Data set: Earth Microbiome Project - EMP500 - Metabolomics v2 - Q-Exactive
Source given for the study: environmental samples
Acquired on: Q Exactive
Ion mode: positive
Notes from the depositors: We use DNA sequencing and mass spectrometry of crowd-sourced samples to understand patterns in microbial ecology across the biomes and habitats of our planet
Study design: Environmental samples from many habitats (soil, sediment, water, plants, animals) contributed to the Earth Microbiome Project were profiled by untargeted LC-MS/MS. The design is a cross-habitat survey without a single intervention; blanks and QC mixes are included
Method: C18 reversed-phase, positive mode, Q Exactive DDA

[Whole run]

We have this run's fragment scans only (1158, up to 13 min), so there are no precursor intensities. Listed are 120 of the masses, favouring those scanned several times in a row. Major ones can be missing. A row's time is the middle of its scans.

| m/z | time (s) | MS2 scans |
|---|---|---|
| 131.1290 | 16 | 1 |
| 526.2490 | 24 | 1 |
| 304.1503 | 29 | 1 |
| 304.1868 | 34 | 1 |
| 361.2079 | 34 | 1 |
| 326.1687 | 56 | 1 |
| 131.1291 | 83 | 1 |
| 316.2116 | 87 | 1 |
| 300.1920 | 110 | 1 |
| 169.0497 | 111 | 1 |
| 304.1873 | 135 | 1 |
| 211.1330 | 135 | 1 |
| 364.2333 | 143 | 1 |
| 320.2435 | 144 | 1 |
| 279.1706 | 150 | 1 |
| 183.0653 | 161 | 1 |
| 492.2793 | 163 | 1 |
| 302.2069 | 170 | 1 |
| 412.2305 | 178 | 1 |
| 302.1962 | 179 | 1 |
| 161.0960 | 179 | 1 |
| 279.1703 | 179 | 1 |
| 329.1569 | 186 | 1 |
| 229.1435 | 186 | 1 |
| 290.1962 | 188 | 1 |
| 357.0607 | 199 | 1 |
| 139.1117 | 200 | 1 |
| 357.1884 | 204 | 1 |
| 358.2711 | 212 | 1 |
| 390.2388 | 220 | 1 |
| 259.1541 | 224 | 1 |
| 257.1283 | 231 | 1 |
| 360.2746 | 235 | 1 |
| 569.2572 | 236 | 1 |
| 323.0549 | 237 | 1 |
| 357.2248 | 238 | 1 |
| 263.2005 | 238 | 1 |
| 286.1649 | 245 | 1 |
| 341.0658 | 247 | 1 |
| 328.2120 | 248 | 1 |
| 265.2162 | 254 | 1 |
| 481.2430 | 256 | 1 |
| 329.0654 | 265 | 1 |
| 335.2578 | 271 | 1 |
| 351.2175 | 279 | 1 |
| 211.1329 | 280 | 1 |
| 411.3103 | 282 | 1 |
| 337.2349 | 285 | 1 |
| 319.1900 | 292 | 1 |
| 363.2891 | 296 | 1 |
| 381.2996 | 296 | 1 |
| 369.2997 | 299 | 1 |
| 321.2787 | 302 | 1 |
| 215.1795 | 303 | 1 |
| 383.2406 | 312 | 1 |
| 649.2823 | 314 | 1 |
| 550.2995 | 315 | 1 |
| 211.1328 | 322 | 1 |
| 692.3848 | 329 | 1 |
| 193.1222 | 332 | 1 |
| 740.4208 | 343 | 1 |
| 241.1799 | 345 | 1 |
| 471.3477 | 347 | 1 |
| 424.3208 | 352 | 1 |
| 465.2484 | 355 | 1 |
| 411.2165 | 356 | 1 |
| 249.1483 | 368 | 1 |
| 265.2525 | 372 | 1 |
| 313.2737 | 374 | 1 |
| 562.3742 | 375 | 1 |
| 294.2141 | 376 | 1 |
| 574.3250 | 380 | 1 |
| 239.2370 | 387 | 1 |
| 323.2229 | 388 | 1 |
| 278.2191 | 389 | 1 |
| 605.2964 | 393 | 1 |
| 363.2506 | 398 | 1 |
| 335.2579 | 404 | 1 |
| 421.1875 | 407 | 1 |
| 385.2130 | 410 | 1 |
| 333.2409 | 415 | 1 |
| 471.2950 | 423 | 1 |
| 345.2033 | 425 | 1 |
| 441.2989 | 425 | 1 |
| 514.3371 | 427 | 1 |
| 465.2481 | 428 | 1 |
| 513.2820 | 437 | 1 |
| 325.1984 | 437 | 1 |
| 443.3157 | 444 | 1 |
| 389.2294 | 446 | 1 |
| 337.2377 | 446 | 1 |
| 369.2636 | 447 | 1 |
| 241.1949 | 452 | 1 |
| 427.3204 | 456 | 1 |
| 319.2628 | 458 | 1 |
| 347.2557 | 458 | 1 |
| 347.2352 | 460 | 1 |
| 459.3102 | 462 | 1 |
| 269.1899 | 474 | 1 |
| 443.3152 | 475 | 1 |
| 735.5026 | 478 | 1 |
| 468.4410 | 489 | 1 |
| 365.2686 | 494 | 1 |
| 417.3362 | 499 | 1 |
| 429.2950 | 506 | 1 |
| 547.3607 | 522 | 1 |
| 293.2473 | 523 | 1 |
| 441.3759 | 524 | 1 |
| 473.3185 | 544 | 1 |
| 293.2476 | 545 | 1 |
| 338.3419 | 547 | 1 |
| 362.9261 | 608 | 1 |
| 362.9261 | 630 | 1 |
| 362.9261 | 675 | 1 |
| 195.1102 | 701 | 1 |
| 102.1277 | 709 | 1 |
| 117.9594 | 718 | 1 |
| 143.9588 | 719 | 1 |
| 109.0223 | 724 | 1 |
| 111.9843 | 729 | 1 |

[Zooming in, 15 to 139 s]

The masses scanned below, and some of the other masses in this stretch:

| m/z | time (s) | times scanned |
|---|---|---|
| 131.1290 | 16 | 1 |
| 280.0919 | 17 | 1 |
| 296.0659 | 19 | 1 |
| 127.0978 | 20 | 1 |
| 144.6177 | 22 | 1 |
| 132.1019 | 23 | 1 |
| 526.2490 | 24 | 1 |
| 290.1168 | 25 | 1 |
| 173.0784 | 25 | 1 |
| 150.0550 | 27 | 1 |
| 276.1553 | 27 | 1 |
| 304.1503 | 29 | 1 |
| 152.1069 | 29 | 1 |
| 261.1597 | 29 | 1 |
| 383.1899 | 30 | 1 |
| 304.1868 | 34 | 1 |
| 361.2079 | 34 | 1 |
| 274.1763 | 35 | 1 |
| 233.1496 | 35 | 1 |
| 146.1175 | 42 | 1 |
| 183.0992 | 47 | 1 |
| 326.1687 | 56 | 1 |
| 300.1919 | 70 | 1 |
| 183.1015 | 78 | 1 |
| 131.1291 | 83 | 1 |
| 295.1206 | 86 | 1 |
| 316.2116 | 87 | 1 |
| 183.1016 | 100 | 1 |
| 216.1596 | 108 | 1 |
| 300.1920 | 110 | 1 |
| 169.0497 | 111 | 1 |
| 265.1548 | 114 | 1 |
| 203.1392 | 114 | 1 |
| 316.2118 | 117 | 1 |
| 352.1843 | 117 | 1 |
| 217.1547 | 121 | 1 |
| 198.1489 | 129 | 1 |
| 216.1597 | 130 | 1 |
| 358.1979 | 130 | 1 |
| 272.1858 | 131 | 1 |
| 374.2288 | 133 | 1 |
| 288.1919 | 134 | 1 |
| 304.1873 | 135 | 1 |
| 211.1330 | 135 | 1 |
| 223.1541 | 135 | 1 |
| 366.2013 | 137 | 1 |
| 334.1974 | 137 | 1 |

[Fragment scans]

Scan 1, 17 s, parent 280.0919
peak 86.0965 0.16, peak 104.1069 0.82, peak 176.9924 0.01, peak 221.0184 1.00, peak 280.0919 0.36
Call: [M+Na]+ of C8H20NO6P: Glycero-3-phosphocholine, C[N+](C)(C)CCOP(=O)([O-])OCC(O)CO. Likely class: Glycerophospholipids.
Candidates for C8H20NO6P [M+Na]+, with the chance of each: Glycero-3-phosphocholine, C[N+](C)(C)CCOP(=O)([O-])OCC(O)CO, p=98%; none of these, p=2%
Peak assignments: 86.0965 C5H12N+; 104.1069 C5H14NO+ choline; 221.0184 C5H11NaO6P+ (piece *CCOP(=O)([O-])OCC(O)CO); 280.0919 C8H20NNaO6P+ precursor

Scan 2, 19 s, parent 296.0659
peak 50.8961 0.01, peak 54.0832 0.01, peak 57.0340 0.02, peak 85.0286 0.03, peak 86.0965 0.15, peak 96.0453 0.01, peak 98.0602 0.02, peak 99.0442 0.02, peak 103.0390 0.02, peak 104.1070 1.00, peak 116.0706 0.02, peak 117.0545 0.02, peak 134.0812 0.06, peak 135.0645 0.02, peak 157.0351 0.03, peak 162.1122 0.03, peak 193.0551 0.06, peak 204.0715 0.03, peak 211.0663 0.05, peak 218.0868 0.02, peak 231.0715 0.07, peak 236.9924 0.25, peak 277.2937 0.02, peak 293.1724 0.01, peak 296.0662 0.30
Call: Appears at about the same time as scan 1, and the two masses fit one molecule, C8H20NO6P, as [M+Na]+ there and [M+K]+ here. [M+K]+ of C8H20NO6P, probably Glycero-3-phosphocholine, C[N+](C)(C)CCOP(=O)([O-])OCC(O)CO. Likely class: Glycerophospholipids.
Candidates for C8H20NO6P [M+K]+, with the chance of each: Glycero-3-phosphocholine, C[N+](C)(C)CCOP(=O)([O-])OCC(O)CO, p=84%; none of these, p=16%
Peak assignments: 86.0965 C5H12N+; 104.1070 C5H14NO+ choline; 134.0812 C5H12NO3+; 236.9924 C5H11KO6P+ (piece *CCOP(=O)([O-])OCC(O)CO); 296.0662 C8H20KNO6P+ precursor

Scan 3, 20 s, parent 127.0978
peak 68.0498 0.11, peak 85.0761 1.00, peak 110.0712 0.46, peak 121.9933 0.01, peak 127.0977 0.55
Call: Ion C5H11N4+, likely [M+H]+ of C5H10N4; structure open. Likely class: Organonitrogen compounds.
Candidates for C5H10N4 [M+H]+, with the chance of each: 2-(3-cyanopropyl)guanidine, N#CCCCN=C(N)N, p=49%; 5,6-dihydro-1H-pyridazine-2-carboximidamide, N=C(N)N1C=CCCN1, p=4%; none of these, p=47%
Peak assignments: 68.0498 C4H6N+; 85.0761 C4H9N2+; 110.0712 C5H8N3+; 127.0977 C5H11N4+ precursor

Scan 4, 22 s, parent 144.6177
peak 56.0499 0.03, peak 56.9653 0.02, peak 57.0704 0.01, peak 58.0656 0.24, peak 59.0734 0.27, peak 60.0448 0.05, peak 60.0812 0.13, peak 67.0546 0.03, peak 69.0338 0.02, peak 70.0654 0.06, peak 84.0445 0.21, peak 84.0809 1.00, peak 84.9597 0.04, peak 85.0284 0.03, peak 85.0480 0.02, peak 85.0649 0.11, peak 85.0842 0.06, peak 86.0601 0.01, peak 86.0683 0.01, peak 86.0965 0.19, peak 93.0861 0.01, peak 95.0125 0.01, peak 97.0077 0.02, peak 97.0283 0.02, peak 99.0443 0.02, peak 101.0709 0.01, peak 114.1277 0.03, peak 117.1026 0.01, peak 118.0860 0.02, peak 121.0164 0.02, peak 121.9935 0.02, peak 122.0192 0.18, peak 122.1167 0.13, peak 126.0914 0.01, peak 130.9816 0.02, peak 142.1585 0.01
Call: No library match. No formula scored well.

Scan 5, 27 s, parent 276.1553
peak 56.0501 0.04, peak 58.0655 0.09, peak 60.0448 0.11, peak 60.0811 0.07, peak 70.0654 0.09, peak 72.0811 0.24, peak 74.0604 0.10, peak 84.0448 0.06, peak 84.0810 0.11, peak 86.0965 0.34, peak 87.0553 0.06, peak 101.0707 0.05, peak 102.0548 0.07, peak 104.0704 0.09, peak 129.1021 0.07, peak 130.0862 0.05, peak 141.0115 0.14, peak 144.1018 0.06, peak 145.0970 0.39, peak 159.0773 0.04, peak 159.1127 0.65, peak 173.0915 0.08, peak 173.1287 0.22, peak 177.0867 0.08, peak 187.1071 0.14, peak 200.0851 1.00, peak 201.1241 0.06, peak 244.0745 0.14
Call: Ion C11H22N3O5+, likely [M+H]+ of C11H21N3O5; structure open.
Peak assignments: 56.0501 C3H6N+; 58.0655 C3H8N+; 60.0448 C2H6NO+; 60.0811 C3H10N+; 70.0654 C4H8N+; 72.0811 C4H10N+; 74.0604 C3H8NO+; 84.0448 C4H6NO+; 84.0810 C5H10N+; 86.0965 C5H12N+; 87.0553 C3H7N2O+; 101.0707 C4H9N2O+; 102.0548 C4H8NO2+; 104.0704 C4H10NO2+; 129.1021 C6H13N2O+; 130.0862 C6H12NO2+; 144.1018 C7H14NO2+; 159.0773 C6H11N2O3+; 159.1127 C7H15N2O2+; 173.0915 C7H13N2O3+; 173.1287 C8H17N2O2+; 177.0867 C6H13N2O4+; 187.1071 C8H15N2O3+; 201.1241 C9H17N2O3+

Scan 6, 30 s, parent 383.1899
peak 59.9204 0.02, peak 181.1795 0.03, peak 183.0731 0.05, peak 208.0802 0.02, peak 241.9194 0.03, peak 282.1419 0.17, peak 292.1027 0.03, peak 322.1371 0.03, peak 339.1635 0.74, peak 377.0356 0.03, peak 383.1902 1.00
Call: Ion formula probably C15H28N4NaO6+.
Peak assignments: 282.1419 C11H21N3NaO4+; 322.1371 C13H21N3NaO5+; 339.1635 C13H24N4NaO5+; 383.1902 C15H28N4NaO6+ precursor

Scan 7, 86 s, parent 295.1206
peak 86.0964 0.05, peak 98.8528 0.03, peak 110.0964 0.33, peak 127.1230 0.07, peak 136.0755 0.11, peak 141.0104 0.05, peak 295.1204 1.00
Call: Ion formula probably C15H20ClN2O2+.
Peak assignments: 86.0964 C5H12N+; 110.0964 C7H12N+; 127.1230 C7H15N2+; 136.0755 C8H10NO+; 141.0104 C7H6ClO+; 295.1204 C15H20ClN2O2+ precursor

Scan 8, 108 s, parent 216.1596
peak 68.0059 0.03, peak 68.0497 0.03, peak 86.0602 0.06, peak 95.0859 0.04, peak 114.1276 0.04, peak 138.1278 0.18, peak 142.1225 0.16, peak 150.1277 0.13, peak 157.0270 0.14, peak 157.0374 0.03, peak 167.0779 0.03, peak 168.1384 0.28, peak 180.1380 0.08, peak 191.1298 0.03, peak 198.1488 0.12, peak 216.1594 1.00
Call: Composition C11H22NO3+; not identified further.
Peak assignments: 68.0497 C4H6N+; 86.0602 C4H8NO+; 95.0859 C7H11+; 114.1276 C7H16N+; 138.1278 C9H16N+; 142.1225 C8H16NO+; 150.1277 C10H16N+; 168.1384 C10H18NO+; 180.1380 C11H18NO+; 198.1488 C11H20NO2+; 216.1594 C11H22NO3+ precursor

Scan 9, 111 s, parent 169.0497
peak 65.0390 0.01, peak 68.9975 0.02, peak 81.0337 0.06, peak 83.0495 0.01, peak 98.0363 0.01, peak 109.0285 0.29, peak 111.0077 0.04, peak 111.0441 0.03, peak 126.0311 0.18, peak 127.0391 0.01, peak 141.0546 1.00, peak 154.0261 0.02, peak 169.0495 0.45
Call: Ion C8H9O4+, likely [M+H]+ of C8H8O4; structure open.
Peak assignments: 81.0337 C5H5O+; 109.0285 C6H5O2+; 111.0077 C5H3O3+; 126.0311 C6H6O3+•; 141.0546 C7H9O3+; 169.0495 C8H9O4+ precursor

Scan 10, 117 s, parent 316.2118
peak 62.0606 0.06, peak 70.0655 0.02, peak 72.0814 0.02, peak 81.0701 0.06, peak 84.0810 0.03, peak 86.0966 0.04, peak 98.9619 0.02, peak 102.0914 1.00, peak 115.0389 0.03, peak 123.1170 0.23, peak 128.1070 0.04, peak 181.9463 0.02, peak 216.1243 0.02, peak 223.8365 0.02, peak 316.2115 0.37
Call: Ion C16H30NO5+, likely [M+H]+ of C16H29NO5; structure open. Likely class: Fatty Acyls.
Candidates for C16H29NO5 [M+H]+, with the chance of each: COC(=O)CCC(=O)OCCN1C(C)(C)CC(O)CC1(C)C, p=10%; CC1(C)CC(OC(=O)CCCC(=O)O)CC(C)(C)N1CCO (in silico), p=4%; COC(=O)CCC(=O)OC1CC(C)(C)N(CCO)C(C)(C)C1 (in silico), p=4%; none of these, p=82%
Peak assignments: 62.0606 C2H8NO+; 81.0701 C6H9+; 86.0966 C5H12N+; 102.0914 C5H12NO+; 123.1170 C9H15+; 128.1070 C7H14NO+; 316.2115 C16H30NO5+ precursor

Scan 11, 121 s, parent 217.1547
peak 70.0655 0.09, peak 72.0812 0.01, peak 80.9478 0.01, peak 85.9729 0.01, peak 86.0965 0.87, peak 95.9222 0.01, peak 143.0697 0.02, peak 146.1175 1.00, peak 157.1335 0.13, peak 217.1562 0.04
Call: Ion C10H21N2O3+, likely [M+H]+ of C10H20N2O3; structure open.
Peak assignments: 70.0655 C4H8N+; 86.0965 C5H12N+; 146.1175 C7H16NO2+; 157.1335 C8H17N2O+; 217.1562 C10H21N2O3+ precursor

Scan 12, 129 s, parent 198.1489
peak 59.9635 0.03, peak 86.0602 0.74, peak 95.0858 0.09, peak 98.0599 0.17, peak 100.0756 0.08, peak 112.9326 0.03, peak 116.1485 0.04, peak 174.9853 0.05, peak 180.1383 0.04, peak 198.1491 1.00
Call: Composition C11H20NO2+; not identified further. Likely class: Pyrrolidines.
Peak assignments: 86.0602 C4H8NO+; 95.0858 C7H11+; 98.0599 C5H8NO+; 100.0756 C5H10NO+; 180.1383 C11H18NO+; 198.1491 C11H20NO2+ precursor

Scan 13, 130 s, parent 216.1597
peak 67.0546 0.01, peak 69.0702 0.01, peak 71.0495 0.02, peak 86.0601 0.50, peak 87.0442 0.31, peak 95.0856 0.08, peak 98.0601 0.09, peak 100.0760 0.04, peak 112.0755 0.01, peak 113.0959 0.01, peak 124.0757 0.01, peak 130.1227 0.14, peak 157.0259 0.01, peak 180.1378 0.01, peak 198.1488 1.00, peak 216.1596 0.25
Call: Ion C11H22NO3+, likely [M+H]+ of C11H21NO3; structure open. Likely class: Carboxylic acids and derivatives.
Peak assignments: 86.0601 C4H8NO+; 87.0442 C4H7O2+; 95.0856 C7H11+; 98.0601 C5H8NO+; 130.1227 C7H16NO+; 198.1488 C11H20NO2+; 216.1596 C11H22NO3+ precursor

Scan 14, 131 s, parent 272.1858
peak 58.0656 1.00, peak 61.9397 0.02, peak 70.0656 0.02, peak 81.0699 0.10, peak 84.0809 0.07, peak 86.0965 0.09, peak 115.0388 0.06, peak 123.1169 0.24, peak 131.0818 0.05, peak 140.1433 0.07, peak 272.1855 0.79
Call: Ion C14H26NO4+, likely [M+H]+ of C14H25NO4; structure open. Likely class: Fatty Acyls.
Candidates for C14H25NO4 [M+H]+, with the chance of each: COC(=O)CCC(=O)OC1CC(C)(C)NC(C)(C)C1, p=25%; CC1(C)CC(OC(=O)CCCC(=O)O)CC(C)(C)N1, p=23%; CC(CC(=O)OC1CC(C)(C)NC(C)(C)C1)C(=O)O, p=4%; none of these, p=48%
Peak assignments: 58.0656 C3H8N+; 81.0699 C6H9+; 84.0809 C5H10N+; 86.0965 C5H12N+; 115.0388 C5H7O3+; 123.1169 C9H15+; 140.1433 C9H18N+; 272.1855 C14H26NO4+ precursor

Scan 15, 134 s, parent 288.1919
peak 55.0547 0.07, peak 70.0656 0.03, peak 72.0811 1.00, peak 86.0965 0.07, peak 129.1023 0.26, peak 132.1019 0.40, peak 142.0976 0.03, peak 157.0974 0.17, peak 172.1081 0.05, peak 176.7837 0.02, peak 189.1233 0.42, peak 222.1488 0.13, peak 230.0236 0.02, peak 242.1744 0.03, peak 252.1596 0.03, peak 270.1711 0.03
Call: Ion C13H26N3O4+, likely [M+H]+ of C13H25N3O4; structure open. Likely class: Polypeptides.
Candidates for C13H25N3O4 [M+H]+, with the chance of each: Val-Gly-Ile, CCC(C)C(NC(=O)CNC(=O)C(N)C(C)C)C(=O)O, p=36%; Val-Gly-Leu, CC(C)CC(NC(=O)CNC(=O)C(N)C(C)C)C(=O)O, p=9%; none of these, p=55%
Peak assignments: 55.0547 C4H7+; 72.0811 C4H10N+; 86.0965 C5H12N+; 129.1023 C6H13N2O+; 132.1019 C6H14NO2+; 157.0974 C7H13N2O2+; 172.1081 C7H14N3O2+; 189.1233 C8H17N2O3+

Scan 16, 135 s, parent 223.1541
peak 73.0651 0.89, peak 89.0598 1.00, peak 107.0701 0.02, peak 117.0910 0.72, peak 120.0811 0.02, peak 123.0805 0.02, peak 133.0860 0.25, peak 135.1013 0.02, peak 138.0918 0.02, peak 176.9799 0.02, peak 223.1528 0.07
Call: [M+H]+ of C10H22O5, probably 3,6,9,12-Tetraoxatetradecan-1-ol, CCOCCOCCOCCOCCO.
Candidates for C10H22O5 [M+H]+, with the chance of each: 3,6,9,12-Tetraoxatetradecan-1-ol, CCOCCOCCOCCOCCO, p=80%; none of these, p=20%
Peak assignments: 73.0651 C4H9O+ (piece *CCOCC); 89.0598 C4H9O2+; 117.0910 C6H13O2+ (piece *CCOCCOCC); 223.1528 C10H23O5+ precursor

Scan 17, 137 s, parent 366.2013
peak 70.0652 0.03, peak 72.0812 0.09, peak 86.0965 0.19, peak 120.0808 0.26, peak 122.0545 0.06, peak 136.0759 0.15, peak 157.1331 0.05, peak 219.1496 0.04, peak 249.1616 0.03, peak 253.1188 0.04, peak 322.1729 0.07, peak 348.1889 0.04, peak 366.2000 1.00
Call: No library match. Formula candidates: C18H28N3O5+, score 0.63. Top candidate: [M+H]+ of C18H27N3O5. If C18H28N3O5+: fragments: 253.1188 C12H17N2O4+, 219.1496 C13H19N2O+, 157.1331 C8H17N2O+, 136.0759 C8H10NO+, 120.0808 C8H10N+, 86.0965 C5H12N+, 72.0812 C4H10N+, 70.0652 C4H8N+.

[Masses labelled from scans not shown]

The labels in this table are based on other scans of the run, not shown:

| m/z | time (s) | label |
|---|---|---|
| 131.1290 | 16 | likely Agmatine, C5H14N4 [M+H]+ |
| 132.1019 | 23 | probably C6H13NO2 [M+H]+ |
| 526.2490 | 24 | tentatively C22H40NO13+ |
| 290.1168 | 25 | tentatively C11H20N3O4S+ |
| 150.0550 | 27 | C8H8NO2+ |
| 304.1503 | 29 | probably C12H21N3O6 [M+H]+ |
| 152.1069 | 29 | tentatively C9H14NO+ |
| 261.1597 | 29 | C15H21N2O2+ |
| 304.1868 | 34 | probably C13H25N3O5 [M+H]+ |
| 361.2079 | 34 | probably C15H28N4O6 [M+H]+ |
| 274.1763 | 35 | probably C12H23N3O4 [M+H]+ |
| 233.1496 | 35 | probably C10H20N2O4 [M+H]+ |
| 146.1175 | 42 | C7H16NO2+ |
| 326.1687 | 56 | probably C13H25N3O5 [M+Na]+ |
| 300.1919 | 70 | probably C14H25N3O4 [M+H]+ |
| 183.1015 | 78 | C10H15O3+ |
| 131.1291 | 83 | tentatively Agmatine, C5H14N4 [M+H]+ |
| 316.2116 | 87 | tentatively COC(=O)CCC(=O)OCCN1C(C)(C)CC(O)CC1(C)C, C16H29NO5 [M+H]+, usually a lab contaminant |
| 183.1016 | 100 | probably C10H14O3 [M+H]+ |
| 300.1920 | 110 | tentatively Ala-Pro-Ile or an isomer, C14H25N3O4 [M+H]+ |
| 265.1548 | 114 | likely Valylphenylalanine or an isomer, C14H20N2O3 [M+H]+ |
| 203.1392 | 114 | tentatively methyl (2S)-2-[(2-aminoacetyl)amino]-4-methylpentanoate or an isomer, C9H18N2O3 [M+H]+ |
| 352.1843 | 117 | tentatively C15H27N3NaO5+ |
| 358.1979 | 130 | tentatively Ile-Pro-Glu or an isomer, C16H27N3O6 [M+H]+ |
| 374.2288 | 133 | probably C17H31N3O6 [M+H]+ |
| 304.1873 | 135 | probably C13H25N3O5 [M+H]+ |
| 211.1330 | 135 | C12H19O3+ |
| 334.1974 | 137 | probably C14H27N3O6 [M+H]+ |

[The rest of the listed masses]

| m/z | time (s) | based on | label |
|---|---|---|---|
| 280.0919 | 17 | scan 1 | Glycero-3-phosphocholine, C8H20NO6P [M+Na]+ |
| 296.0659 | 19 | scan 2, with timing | probably [M+K]+ of the molecule that gives 280.0919 (Glycero-3-phosphocholine) |
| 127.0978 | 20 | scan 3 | probably C5H10N4 [M+H]+ |
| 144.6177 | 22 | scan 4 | unknown |
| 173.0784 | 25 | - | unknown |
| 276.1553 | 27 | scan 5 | probably C11H21N3O5 [M+H]+ |
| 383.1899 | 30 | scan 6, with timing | probably [M+Na]+ of the molecule that gives 361.2079 (C15H28N4O6) |
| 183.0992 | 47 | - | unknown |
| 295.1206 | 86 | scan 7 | tentatively C15H20ClN2O2+ |
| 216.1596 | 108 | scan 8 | C11H22NO3+ |
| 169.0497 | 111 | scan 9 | probably C8H8O4 [M+H]+ |
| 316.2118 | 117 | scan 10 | probably C16H29NO5 [M+H]+ |
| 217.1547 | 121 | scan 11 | probably C10H20N2O3 [M+H]+ |
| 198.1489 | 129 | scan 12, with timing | probably [M+H-H2O]+ of the molecule that gives 216.1597 (C11H21NO3) |
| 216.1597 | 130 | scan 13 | probably C11H21NO3 [M+H]+ |
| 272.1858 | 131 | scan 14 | probably C14H25NO4 [M+H]+ |
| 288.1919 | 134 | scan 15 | probably C13H25N3O4 [M+H]+ |
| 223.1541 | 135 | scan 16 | likely 3,6,9,12-Tetraoxatetradecan-1-ol, C10H22O5 [M+H]+, usually a lab contaminant |
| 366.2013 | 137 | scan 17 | unknown |

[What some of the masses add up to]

- At 17 s, 2 masses probably come from one molecule, Glycero-3-phosphocholine (C8H20NO6P): 280.0919 [M+Na]+ and 296.0659 [M+K]+.
- At 34 s, 2 masses probably come from one molecule, C15H28N4O6: 361.2079 [M+H]+ and 383.1899 [M+Na]+.
- At 130 s, 2 masses probably come from one molecule, C11H21NO3: 216.1597 [M+H]+ and 198.1489 [M+H-H2O]+.